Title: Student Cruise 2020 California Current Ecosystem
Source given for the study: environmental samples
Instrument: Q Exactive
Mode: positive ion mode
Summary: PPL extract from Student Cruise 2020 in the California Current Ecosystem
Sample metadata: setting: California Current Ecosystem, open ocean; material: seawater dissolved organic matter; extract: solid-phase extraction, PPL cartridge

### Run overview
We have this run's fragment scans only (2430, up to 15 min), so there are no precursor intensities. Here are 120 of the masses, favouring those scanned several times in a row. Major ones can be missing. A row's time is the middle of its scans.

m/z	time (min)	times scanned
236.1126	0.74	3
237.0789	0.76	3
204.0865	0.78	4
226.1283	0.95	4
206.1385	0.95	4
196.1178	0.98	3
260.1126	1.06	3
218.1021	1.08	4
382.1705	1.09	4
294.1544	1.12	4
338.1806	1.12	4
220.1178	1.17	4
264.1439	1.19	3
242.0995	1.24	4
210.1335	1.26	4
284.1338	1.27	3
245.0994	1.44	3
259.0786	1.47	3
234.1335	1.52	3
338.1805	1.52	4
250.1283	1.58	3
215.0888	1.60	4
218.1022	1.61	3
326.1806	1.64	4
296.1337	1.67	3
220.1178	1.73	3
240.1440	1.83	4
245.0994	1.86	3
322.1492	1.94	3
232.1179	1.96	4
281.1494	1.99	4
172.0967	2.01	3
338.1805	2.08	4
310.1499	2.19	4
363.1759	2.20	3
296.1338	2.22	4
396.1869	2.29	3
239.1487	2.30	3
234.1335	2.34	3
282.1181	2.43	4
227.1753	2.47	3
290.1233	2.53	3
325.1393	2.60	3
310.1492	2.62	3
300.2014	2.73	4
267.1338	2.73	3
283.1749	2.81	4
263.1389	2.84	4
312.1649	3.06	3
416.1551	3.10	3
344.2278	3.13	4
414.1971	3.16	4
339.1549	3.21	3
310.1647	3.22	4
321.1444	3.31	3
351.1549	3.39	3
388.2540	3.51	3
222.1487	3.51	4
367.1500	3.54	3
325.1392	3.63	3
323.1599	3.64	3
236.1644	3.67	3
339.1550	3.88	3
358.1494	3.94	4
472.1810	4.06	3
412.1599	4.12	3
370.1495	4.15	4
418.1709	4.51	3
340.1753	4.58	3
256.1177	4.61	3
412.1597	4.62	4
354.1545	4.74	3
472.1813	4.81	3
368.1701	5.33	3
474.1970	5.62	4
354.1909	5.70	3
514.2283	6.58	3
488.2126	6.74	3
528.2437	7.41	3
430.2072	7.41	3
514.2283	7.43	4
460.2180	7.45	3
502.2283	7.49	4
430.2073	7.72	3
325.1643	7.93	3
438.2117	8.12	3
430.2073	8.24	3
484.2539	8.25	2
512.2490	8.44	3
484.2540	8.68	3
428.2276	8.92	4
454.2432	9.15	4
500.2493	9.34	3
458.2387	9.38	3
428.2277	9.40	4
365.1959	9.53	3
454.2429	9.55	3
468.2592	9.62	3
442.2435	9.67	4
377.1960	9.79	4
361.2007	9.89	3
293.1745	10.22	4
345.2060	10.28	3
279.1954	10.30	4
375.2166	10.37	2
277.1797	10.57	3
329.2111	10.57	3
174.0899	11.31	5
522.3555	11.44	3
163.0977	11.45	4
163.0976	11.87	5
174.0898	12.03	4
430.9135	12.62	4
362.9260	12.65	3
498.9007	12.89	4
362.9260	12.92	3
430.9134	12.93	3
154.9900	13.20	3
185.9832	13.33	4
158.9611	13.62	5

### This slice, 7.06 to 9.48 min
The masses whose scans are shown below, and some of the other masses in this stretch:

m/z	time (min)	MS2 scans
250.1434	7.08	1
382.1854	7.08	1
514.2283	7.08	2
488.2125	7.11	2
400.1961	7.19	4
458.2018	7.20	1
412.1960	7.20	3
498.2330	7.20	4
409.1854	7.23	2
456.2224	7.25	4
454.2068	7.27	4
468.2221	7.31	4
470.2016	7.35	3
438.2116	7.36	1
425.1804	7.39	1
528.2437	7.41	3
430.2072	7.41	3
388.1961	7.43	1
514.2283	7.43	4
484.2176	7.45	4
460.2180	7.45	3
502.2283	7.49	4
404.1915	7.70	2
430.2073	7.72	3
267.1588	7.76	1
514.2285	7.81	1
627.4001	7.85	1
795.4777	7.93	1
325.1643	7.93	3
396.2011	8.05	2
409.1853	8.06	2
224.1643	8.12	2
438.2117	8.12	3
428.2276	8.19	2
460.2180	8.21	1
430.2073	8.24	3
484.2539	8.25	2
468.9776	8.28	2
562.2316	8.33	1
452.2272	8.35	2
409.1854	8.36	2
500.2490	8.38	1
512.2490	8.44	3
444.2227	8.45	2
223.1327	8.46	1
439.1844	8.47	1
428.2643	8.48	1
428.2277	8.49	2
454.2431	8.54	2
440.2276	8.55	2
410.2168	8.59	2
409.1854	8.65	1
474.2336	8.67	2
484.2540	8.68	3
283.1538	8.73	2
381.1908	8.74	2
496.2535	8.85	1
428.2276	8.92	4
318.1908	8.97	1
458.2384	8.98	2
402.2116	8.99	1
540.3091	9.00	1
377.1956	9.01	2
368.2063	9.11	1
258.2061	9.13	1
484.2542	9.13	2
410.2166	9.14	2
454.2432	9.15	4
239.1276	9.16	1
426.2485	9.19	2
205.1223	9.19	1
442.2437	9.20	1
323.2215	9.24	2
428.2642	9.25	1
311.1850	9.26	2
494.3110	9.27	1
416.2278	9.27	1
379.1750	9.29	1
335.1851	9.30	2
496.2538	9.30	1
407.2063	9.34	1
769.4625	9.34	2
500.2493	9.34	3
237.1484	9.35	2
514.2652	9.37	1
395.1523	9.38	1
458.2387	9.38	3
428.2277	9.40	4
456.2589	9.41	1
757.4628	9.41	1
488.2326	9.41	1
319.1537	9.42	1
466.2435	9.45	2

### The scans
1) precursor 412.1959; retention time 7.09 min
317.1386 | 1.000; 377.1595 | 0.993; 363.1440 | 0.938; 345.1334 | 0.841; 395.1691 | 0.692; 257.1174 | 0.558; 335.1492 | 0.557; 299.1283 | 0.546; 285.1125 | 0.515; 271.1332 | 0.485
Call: C20H30NO8+; most likely C20H26O8 as [M+NH4]+. No structure assigned.
Assigned peaks: 271.1332 = C17H19O3+; 285.1125 = C17H17O4+; 299.1283 = C18H19O4+; 317.1386 = C18H21O5+; 335.1492 = C18H23O6+; 345.1334 = C19H21O6+; 363.1440 = C19H23O7+; 377.1595 = C20H25O7+

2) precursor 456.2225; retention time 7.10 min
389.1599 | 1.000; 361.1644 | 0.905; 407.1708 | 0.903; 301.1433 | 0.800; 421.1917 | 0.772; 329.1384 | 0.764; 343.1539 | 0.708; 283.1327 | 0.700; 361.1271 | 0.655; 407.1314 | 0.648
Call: Ion formula C22H34NO9+; adduct and structure open.

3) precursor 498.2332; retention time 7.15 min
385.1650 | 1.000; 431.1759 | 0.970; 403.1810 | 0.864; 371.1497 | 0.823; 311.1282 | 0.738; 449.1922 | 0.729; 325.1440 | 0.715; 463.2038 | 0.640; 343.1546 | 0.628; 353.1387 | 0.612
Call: Ion formula C24H36NO10+; adduct and structure open. A better scan would help confirm this.

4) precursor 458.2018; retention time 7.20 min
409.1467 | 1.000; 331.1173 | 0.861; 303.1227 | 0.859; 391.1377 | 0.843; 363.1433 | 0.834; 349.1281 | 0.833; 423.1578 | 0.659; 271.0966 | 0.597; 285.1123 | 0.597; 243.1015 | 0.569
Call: C21H32NO10+; most likely C21H28O10 as [M+NH4]+. No structure assigned.

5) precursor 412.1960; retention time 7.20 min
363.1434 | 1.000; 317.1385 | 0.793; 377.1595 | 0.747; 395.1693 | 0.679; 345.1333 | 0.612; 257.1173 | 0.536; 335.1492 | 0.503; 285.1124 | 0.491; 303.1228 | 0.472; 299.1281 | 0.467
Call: C20H30NO8+; most likely C20H26O8 as [M+NH4]+. No structure assigned.
Assigned peaks: 285.1124 = C17H17O4+; 299.1281 = C18H19O4+; 303.1228 = C17H19O5+; 317.1385 = C18H21O5+; 335.1492 = C18H23O6+; 345.1333 = C19H21O6+; 377.1595 = C20H25O7+

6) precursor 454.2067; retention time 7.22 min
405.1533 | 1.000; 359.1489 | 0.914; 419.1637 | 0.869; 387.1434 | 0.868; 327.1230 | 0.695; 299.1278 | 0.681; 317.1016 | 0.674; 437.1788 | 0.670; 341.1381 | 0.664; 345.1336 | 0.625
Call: Ion formula C22H32NO9+; adduct and structure open.
Assigned peaks: 327.1230 = C19H19O5+; 341.1381 = C20H21O5+; 345.1336 = C19H21O6+; 359.1489 = C20H23O6+; 387.1434 = C21H23O7+

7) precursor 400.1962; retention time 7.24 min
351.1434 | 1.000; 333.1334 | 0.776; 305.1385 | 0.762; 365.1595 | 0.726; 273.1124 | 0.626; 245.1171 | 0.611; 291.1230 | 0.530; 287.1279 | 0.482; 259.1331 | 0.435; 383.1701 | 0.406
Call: C19H30NO8+; most likely C19H26O8 as [M+NH4]+. No structure assigned.
Assigned peaks: 259.1331 = C16H19O3+; 273.1124 = C16H17O4+; 287.1279 = C17H19O4+; 291.1230 = C16H19O5+; 305.1385 = C17H21O5+; 333.1334 = C18H21O6+; 365.1595 = C19H25O7+; 383.1701 = C19H27O8+

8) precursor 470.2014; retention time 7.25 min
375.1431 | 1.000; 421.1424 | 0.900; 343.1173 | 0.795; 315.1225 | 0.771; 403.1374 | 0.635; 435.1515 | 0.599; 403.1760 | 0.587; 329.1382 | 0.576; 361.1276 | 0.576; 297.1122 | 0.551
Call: C22H32NO10+; most likely C22H28O10 as [M+NH4]+. No structure assigned.

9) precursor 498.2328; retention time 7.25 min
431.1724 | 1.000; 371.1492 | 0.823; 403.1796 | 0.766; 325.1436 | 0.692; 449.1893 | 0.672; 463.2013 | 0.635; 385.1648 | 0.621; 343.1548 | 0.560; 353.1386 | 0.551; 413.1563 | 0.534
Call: Ion formula C24H36NO10+; adduct and structure open. A better scan would help confirm this. Some main peaks are unassigned, so the spectrum may be mixed.

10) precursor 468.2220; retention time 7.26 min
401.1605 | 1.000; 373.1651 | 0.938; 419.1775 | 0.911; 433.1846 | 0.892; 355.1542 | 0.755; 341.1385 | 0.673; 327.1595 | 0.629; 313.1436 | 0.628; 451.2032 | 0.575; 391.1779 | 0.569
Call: C23H34NO9+; most likely C23H30O9 as [M+NH4]+. No structure assigned.

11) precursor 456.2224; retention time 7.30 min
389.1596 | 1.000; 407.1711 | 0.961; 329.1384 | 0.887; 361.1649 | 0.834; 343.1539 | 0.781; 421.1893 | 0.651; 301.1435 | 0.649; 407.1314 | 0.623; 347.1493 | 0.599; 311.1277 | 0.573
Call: C22H34NO9+; most likely C22H30O9 as [M+NH4]+. No structure assigned.

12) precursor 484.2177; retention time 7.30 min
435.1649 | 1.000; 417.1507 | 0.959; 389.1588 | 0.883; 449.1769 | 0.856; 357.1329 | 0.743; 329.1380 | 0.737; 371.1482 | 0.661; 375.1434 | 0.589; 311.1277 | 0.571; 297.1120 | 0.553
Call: Ion formula C23H34NO10+; adduct and structure open.

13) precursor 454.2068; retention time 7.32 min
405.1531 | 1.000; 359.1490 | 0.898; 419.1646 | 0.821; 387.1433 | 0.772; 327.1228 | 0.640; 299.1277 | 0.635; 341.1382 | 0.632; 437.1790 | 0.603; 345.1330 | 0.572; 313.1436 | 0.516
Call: C22H32NO9+; most likely C22H28O9 as [M+NH4]+. No structure assigned.
Assigned peaks: 313.1436 = C19H21O4+; 327.1228 = C19H19O5+; 341.1382 = C20H21O5+; 345.1330 = C19H21O6+; 359.1490 = C20H23O6+

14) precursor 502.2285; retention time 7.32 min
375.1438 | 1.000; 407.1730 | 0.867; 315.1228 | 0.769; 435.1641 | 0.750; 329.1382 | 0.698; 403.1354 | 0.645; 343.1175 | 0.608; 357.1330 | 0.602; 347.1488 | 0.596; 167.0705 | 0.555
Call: Likely calcium adduct ion: CaC18H39N4O8Na+.

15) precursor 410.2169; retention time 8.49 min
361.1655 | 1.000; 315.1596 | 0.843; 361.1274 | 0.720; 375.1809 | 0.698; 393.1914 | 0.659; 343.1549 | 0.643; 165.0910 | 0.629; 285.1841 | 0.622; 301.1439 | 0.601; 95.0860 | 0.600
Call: C21H32NO7+; most likely C21H28O7 as [M+NH4]+. No structure assigned.
Assigned peaks: 95.0860 = C7H11+; 165.0910 = C10H13O2+; 301.1439 = C18H21O4+; 315.1596 = C19H23O4+; 343.1549 = C20H23O5+; 361.1655 = C20H25O6+; 375.1809 = C21H27O6+; 393.1914 = C21H29O7+

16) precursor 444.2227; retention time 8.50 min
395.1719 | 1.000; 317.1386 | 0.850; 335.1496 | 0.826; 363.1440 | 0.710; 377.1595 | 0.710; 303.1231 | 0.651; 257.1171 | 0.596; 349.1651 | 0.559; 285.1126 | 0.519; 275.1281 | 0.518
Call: C21H34NO9+; most likely C21H30O9 as [M+NH4]+. No structure assigned.
Assigned peaks: 317.1386 = C18H21O5+; 335.1496 = C18H23O6+; 349.1651 = C19H25O6+; 363.1440 = C19H23O7+; 377.1595 = C20H25O7+; 395.1719 = C20H27O8+

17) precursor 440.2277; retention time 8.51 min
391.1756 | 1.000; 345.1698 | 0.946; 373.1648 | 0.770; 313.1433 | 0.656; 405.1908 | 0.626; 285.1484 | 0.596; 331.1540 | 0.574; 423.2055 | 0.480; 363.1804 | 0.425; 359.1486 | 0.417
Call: C22H34NO8+; most likely C22H30O8 as [M+NH4]+. No structure assigned.
Assigned peaks: 313.1433 = C19H21O4+; 331.1540 = C19H23O5+; 345.1698 = C20H25O5+; 359.1486 = C20H23O6+; 363.1804 = C20H27O6+; 373.1648 = C21H25O6+; 391.1756 = C21H27O7+; 405.1908 = C22H29O7+

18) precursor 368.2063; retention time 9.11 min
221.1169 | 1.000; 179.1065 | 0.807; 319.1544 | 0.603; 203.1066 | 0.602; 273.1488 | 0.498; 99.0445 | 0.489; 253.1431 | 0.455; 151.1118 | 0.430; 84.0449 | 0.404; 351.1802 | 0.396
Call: Ion formula C19H30NO6+; adduct and structure open.
Assigned peaks: 99.0445 = C5H7O2+; 151.1118 = C10H15O+; 179.1065 = C11H15O2+; 203.1066 = C13H15O2+; 221.1169 = C13H17O3+; 273.1488 = C17H21O3+; 319.1544 = C18H23O5+; 351.1802 = C19H27O6+

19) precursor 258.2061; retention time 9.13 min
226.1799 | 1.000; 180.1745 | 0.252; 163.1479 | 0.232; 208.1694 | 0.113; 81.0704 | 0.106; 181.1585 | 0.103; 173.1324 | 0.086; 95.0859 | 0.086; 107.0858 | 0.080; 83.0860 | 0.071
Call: C14H28NO3+; most likely C14H27NO3 as [M+H]+. No structure assigned.
Assigned peaks: 81.0704 = C6H9+; 83.0860 = C6H11+; 95.0859 = C7H11+; 107.0858 = C8H11+; 163.1479 = C12H19+; 173.1324 = C13H17+; 180.1745 = C12H22N+; 181.1585 = C12H21O+; 208.1694 = C13H22NO+; 226.1799 = C13H24NO2+
Chance of each structure for C14H27NO3 [M+H]+: COC(=O)CCCCCCCCCCCC(N)=O (in silico): 9%; 14-amino-14-oxotetradecanoic acid, NC(=O)CCCCCCCCCCCCC(=O)O (in silico): 3%; something else: 88%

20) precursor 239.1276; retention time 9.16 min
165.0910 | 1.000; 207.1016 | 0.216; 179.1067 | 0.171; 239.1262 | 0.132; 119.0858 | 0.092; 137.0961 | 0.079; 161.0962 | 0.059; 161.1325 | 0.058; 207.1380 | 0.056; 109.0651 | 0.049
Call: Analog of Methyl jasmonate (CCC=CCC1C(=O)CCC1CC(=O)OC); mass difference +13.9793, +O -H2. That gives C13H18O4 ([M+H]+). The link is tentative.
Assigned peaks: 109.0651 = C7H9O+; 119.0858 = C9H11+; 137.0961 = C9H13O+; 161.0962 = C11H13O+; 161.1325 = C12H17+; 165.0910 = C10H13O2+; 179.1067 = C11H15O2+; 207.1016 = C12H15O3+; 239.1262 = precursor

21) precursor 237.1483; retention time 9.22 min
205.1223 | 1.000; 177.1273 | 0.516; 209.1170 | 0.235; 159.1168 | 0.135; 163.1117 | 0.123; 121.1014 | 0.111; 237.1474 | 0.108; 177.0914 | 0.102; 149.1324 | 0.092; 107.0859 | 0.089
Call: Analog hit: Methyl jasmonate | CCC=CCC1C(=O)CCC1CC(=O)OC | [M+H]+ | delta +12.0000 | +C. Formula C14H20O3, [M+H]+. The formula is firmer than the structure.
Assigned peaks: 107.0859 = C8H11+; 121.1014 = C9H13+; 149.1324 = C11H17+; 159.1168 = C12H15+; 163.1117 = C11H15O+; 177.0914 = C11H13O2+; 177.1273 = C12H17O+; 205.1223 = C13H17O2+; 237.1474 = precursor

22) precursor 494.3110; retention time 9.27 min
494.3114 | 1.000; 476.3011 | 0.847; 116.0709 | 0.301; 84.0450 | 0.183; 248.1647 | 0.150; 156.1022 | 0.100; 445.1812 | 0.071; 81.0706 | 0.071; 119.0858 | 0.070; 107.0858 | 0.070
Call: Ion formula C27H44NO7+; adduct and structure open.
Assigned peaks: 81.0706 = C6H9+; 84.0450 = C4H6NO+; 107.0858 = C8H11+; 116.0709 = C5H10NO2+; 119.0858 = C9H11+; 156.1022 = C8H14NO2+; 248.1647 = C15H22NO2+; 476.3011 = C27H42NO6+; 494.3114 = precursor

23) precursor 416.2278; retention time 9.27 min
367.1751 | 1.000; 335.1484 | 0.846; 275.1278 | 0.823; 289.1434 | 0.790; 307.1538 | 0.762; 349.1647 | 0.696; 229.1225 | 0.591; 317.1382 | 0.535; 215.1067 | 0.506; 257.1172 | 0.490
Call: Ion formula C20H34NO8+; adduct and structure open.
Assigned peaks: 215.1067 = C14H15O2+; 289.1434 = C17H21O4+; 307.1538 = C17H23O5+; 317.1382 = C18H21O5+; 349.1647 = C19H25O6+; 367.1751 = C19H27O7+

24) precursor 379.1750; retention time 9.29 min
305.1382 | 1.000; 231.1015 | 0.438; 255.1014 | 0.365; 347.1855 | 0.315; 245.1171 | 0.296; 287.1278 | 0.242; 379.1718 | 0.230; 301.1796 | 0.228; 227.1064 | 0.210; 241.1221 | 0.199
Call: C20H27O7+; most likely C20H26O7 as [M+H]+. No structure assigned.
Assigned peaks: 227.1064 = C15H15O2+; 231.1015 = C14H15O3+; 241.1221 = C16H17O2+; 245.1171 = C15H17O3+; 287.1278 = C17H19O4+; 301.1796 = C19H25O3+; 305.1382 = C17H21O5+; 379.1718 = precursor
Chance of each structure for C20H26O7 [M+H]+: COC(=O)CC1OC(=O)C=C2C3(C)CCCC(C)(C(C)=O)C3C(O)C3OC213: 18%; something else: 82%

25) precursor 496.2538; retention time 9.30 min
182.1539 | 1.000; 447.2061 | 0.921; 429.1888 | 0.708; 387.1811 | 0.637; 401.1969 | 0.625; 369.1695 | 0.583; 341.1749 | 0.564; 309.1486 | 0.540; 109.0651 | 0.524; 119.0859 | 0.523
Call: Ion formula C25H38NO9+; adduct and structure open.
Assigned peaks: 109.0651 = C7H9O+; 119.0859 = C9H11+; 182.1539 = C11H20NO+; 369.1695 = C22H25O5+; 387.1811 = C22H27O6+; 401.1969 = C23H29O6+

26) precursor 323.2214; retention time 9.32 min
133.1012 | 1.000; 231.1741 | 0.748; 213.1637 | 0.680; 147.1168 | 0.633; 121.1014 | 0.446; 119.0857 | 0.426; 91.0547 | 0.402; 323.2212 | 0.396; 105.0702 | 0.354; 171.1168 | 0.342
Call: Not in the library, but it fragments like Dehydroepiandrosterone (CC12CCC3C(CC=C4CC(O)CCC43C)C1CCC2=O) offset by +34.0055 = +H2O2. Likely C19H30O4, observed as [M+H]+. The scaffold is a hypothesis.
Assigned peaks: 91.0547 = C7H7+; 105.0702 = C8H9+; 119.0857 = C9H11+; 121.1014 = C9H13+; 133.1012 = C10H13+; 147.1168 = C11H15+; 171.1168 = C13H15+; 213.1637 = C16H21+; 231.1741 = C16H23O+; 323.2212 = precursor

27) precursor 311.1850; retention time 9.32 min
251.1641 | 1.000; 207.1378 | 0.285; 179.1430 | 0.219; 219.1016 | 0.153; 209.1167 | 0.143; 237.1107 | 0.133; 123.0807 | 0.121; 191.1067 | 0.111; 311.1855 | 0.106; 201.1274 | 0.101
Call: C17H27O5+; most likely C17H26O5 as [M+H]+. No structure assigned.
Assigned peaks: 123.0807 = C8H11O+; 179.1430 = C12H19O+; 191.1067 = C12H15O2+; 201.1274 = C14H17O+; 207.1378 = C13H19O2+; 251.1641 = C15H23O3+; 311.1855 = precursor

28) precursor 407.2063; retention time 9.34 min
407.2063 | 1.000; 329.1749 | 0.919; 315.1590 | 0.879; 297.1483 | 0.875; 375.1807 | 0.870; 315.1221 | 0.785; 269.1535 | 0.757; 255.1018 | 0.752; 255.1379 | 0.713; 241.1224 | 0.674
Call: C22H31O7+; most likely C22H30O7 as [M+H]+. No structure assigned.
Assigned peaks: 241.1224 = C16H17O2+; 255.1379 = C17H19O2+; 269.1535 = C18H21O2+; 297.1483 = C19H21O3+; 315.1590 = C19H23O4+; 329.1749 = C20H25O4+; 375.1807 = C21H27O6+; 407.2063 = precursor

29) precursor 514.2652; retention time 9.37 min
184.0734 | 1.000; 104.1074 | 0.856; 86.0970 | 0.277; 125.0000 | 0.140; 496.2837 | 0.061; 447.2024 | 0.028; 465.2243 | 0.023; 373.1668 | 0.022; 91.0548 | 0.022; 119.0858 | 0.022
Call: By mass alone: 104.1074 C5H14NO+, 86.0970 C5H12N+. Often a marker: 104.1074 (choline); isomers are possible.

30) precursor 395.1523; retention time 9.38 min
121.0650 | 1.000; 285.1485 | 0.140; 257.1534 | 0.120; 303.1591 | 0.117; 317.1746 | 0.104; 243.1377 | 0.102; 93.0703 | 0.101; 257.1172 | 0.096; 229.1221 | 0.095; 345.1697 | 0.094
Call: Ion formula probably C20H27O6S+.
Assigned peaks: 93.0703 = C7H9+; 121.0650 = C8H9O+; 229.1221 = C15H17O2+; 243.1377 = C16H19O2+; 257.1172 = C16H17O3+; 257.1534 = C17H21O2+; 285.1485 = C18H21O3+; 303.1591 = C18H23O4+; 317.1746 = C19H25O4+; 345.1697 = C20H25O5+

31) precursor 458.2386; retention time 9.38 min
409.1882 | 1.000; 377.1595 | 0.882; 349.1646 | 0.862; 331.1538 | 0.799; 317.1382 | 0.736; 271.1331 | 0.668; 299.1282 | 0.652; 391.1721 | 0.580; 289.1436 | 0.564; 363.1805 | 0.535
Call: C22H36NO9+; most likely C22H32O9 as [M+NH4]+. No structure assigned.
Assigned peaks: 331.1538 = C19H23O5+; 349.1646 = C19H25O6+; 363.1805 = C20H27O6+; 377.1595 = C20H25O7+; 409.1882 = C21H29O8+

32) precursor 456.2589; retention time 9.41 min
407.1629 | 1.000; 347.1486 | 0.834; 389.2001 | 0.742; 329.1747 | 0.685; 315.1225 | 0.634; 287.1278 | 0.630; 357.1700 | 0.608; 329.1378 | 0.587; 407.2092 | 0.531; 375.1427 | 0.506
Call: C23H38NO8+; most likely C23H34O8 as [M+NH4]+. No structure assigned. Some main peaks are unassigned, so the spectrum may be mixed.

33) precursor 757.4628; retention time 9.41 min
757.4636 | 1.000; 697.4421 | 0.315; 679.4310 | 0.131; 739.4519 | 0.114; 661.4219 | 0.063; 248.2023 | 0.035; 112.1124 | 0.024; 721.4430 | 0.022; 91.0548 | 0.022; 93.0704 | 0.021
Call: C42H65N2O10+; most likely C42H64N2O10 as [M+H]+. No structure assigned.
Assigned peaks: 91.0548 = C7H7+; 93.0704 = C7H9+; 112.1124 = C7H14N+; 248.2023 = C16H26NO+; 661.4219 = C40H57N2O6+; 697.4421 = C40H61N2O8+; 721.4430 = C42H61N2O8+; 757.4636 = precursor

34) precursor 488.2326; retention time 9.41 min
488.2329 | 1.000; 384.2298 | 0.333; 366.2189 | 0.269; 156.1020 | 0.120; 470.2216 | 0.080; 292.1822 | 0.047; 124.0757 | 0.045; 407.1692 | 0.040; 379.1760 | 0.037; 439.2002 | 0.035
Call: By mass alone: 156.1020 C8H14NO2+, 124.0757 C7H10NO+.

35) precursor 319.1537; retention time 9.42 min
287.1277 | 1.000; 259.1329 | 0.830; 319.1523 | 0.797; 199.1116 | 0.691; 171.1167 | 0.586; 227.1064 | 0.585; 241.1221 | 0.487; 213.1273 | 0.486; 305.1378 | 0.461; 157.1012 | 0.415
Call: Neutral losses: CH4O to 287.1277, C2H4O2 to 259.1329, C6H10O5 to 157.1012. Tentative formulas, best first: C18H23O5+ 0.68. The first would be C18H22O5 as [M+H]+. Under C18H23O5+: peaks explained: 287.1277 C17H19O4+, 259.1329 C16H19O3+, 241.1221 C16H17O2+, 227.1064 C15H15O2+, 213.1273 C15H17O+, 199.1116 C14H15O+, 171.1167 C13H15+, 157.1012 C12H13+. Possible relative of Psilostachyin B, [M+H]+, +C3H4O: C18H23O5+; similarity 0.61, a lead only.

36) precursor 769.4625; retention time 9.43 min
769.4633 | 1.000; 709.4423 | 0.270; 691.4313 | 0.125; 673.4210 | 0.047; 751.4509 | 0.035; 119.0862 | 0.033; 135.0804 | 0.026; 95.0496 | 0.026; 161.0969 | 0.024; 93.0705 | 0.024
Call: Neutral losses: C2H4O2 to 709.4423. By mass alone: 119.0862 C9H11+, 95.0496 C6H7O+, 93.0705 C7H9+.

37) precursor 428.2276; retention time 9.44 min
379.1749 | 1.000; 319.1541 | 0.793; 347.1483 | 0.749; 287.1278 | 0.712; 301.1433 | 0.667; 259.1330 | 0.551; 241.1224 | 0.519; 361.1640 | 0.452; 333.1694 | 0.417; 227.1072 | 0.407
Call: C21H34NO8+; most likely C21H30O8 as [M+NH4]+. No structure assigned.
Assigned peaks: 227.1072 = C15H15O2+; 301.1433 = C18H21O4+; 319.1541 = C18H23O5+; 333.1694 = C19H25O5+; 379.1749 = C20H27O7+

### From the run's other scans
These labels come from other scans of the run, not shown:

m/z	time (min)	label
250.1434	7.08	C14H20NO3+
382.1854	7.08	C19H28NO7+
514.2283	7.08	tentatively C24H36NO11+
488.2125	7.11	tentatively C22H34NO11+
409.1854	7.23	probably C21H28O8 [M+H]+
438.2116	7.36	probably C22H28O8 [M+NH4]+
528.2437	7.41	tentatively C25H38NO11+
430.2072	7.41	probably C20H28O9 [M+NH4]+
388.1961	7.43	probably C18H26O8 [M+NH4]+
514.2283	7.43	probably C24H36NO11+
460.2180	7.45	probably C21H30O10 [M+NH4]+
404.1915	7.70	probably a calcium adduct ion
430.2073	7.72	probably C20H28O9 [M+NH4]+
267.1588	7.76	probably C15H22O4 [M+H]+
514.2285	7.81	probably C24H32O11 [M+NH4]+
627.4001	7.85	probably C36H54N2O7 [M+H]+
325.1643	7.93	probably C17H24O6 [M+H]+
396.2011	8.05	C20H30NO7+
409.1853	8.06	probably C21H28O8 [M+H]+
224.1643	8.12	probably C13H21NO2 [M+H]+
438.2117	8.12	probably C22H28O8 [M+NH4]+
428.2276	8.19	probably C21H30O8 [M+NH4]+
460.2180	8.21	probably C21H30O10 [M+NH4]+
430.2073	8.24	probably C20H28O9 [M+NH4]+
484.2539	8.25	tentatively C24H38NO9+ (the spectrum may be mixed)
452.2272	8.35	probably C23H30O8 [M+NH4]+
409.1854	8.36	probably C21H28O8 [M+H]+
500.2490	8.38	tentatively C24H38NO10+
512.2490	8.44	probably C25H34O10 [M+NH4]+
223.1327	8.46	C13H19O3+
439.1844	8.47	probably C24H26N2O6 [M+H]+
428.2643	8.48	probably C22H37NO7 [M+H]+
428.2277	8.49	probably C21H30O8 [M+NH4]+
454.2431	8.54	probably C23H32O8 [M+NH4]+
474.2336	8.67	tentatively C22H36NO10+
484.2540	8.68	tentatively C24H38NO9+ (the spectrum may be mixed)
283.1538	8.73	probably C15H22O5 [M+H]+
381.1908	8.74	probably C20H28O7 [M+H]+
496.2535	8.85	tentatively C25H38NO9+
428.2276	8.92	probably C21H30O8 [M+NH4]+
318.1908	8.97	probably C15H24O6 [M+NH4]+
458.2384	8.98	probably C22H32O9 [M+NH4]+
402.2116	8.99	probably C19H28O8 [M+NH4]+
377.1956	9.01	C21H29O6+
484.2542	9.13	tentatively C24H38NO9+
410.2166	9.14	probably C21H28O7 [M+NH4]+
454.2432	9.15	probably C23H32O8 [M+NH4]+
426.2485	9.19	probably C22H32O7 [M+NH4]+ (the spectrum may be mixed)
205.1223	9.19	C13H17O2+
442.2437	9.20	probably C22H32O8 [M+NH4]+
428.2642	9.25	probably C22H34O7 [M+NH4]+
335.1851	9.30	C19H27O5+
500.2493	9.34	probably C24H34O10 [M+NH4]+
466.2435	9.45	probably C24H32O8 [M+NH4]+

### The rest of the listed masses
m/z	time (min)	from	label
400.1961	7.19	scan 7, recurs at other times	probably C19H26O8 [M+NH4]+ (perhaps background, or a peak's tail)
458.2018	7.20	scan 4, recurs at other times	probably C21H28O10 [M+NH4]+ (perhaps background, or a peak's tail)
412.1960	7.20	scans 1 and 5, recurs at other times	probably C20H26O8 [M+NH4]+ (perhaps background, or a peak's tail)
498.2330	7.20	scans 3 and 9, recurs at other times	probably C24H36NO10+ (perhaps background, or a peak's tail)
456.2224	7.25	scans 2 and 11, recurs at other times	probably C22H30O9 [M+NH4]+ (perhaps background, or a peak's tail)
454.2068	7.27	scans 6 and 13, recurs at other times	probably C22H28O9 [M+NH4]+ (perhaps background, or a peak's tail)
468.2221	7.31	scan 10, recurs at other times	probably C23H30O9 [M+NH4]+ (perhaps background, or a peak's tail)
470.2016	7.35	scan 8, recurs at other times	probably C22H28O10 [M+NH4]+ (perhaps background, or a peak's tail)
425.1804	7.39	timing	probably [M+H-H2O]+ of the molecule that gives 460.2180 (C21H30O10)
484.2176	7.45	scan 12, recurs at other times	probably C23H34NO10+ (perhaps background, or a peak's tail)
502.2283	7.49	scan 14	probably a calcium adduct ion
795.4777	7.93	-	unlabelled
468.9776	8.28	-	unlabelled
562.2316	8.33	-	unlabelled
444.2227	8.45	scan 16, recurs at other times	probably C21H30O9 [M+NH4]+ (perhaps background, or a peak's tail)
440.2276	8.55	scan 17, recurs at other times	probably C22H30O8 [M+NH4]+ (perhaps background, or a peak's tail)
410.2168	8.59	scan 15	probably C21H28O7 [M+NH4]+
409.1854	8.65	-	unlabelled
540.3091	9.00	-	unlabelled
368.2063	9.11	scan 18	C19H30NO6+
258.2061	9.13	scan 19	probably C14H27NO3 [M+H]+
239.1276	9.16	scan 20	probably C13H18O4 [M+H]+
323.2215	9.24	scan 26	probably C19H30O4 [M+H]+
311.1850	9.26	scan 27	probably C17H26O5 [M+H]+
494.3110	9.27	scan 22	C27H44NO7+
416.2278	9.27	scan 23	C20H34NO8+
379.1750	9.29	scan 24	probably C20H26O7 [M+H]+
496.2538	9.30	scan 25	C25H38NO9+
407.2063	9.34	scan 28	probably C22H30O7 [M+H]+
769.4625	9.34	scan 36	unlabelled
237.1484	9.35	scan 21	probably C14H20O3 [M+H]+
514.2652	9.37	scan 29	unlabelled
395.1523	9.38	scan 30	tentatively C20H27O6S+
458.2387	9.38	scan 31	probably C22H32O9 [M+NH4]+
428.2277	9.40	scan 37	probably C21H30O8 [M+NH4]+
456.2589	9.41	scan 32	probably C23H34O8 [M+NH4]+ (the spectrum may be mixed)
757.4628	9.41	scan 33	probably C42H64N2O10 [M+H]+
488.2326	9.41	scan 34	unlabelled
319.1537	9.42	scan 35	unlabelled

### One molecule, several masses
- At 7.45 min, 2 masses probably come from one molecule, C21H30O10: 460.2180 [M+NH4]+ and 425.1804 [M+H-H2O]+.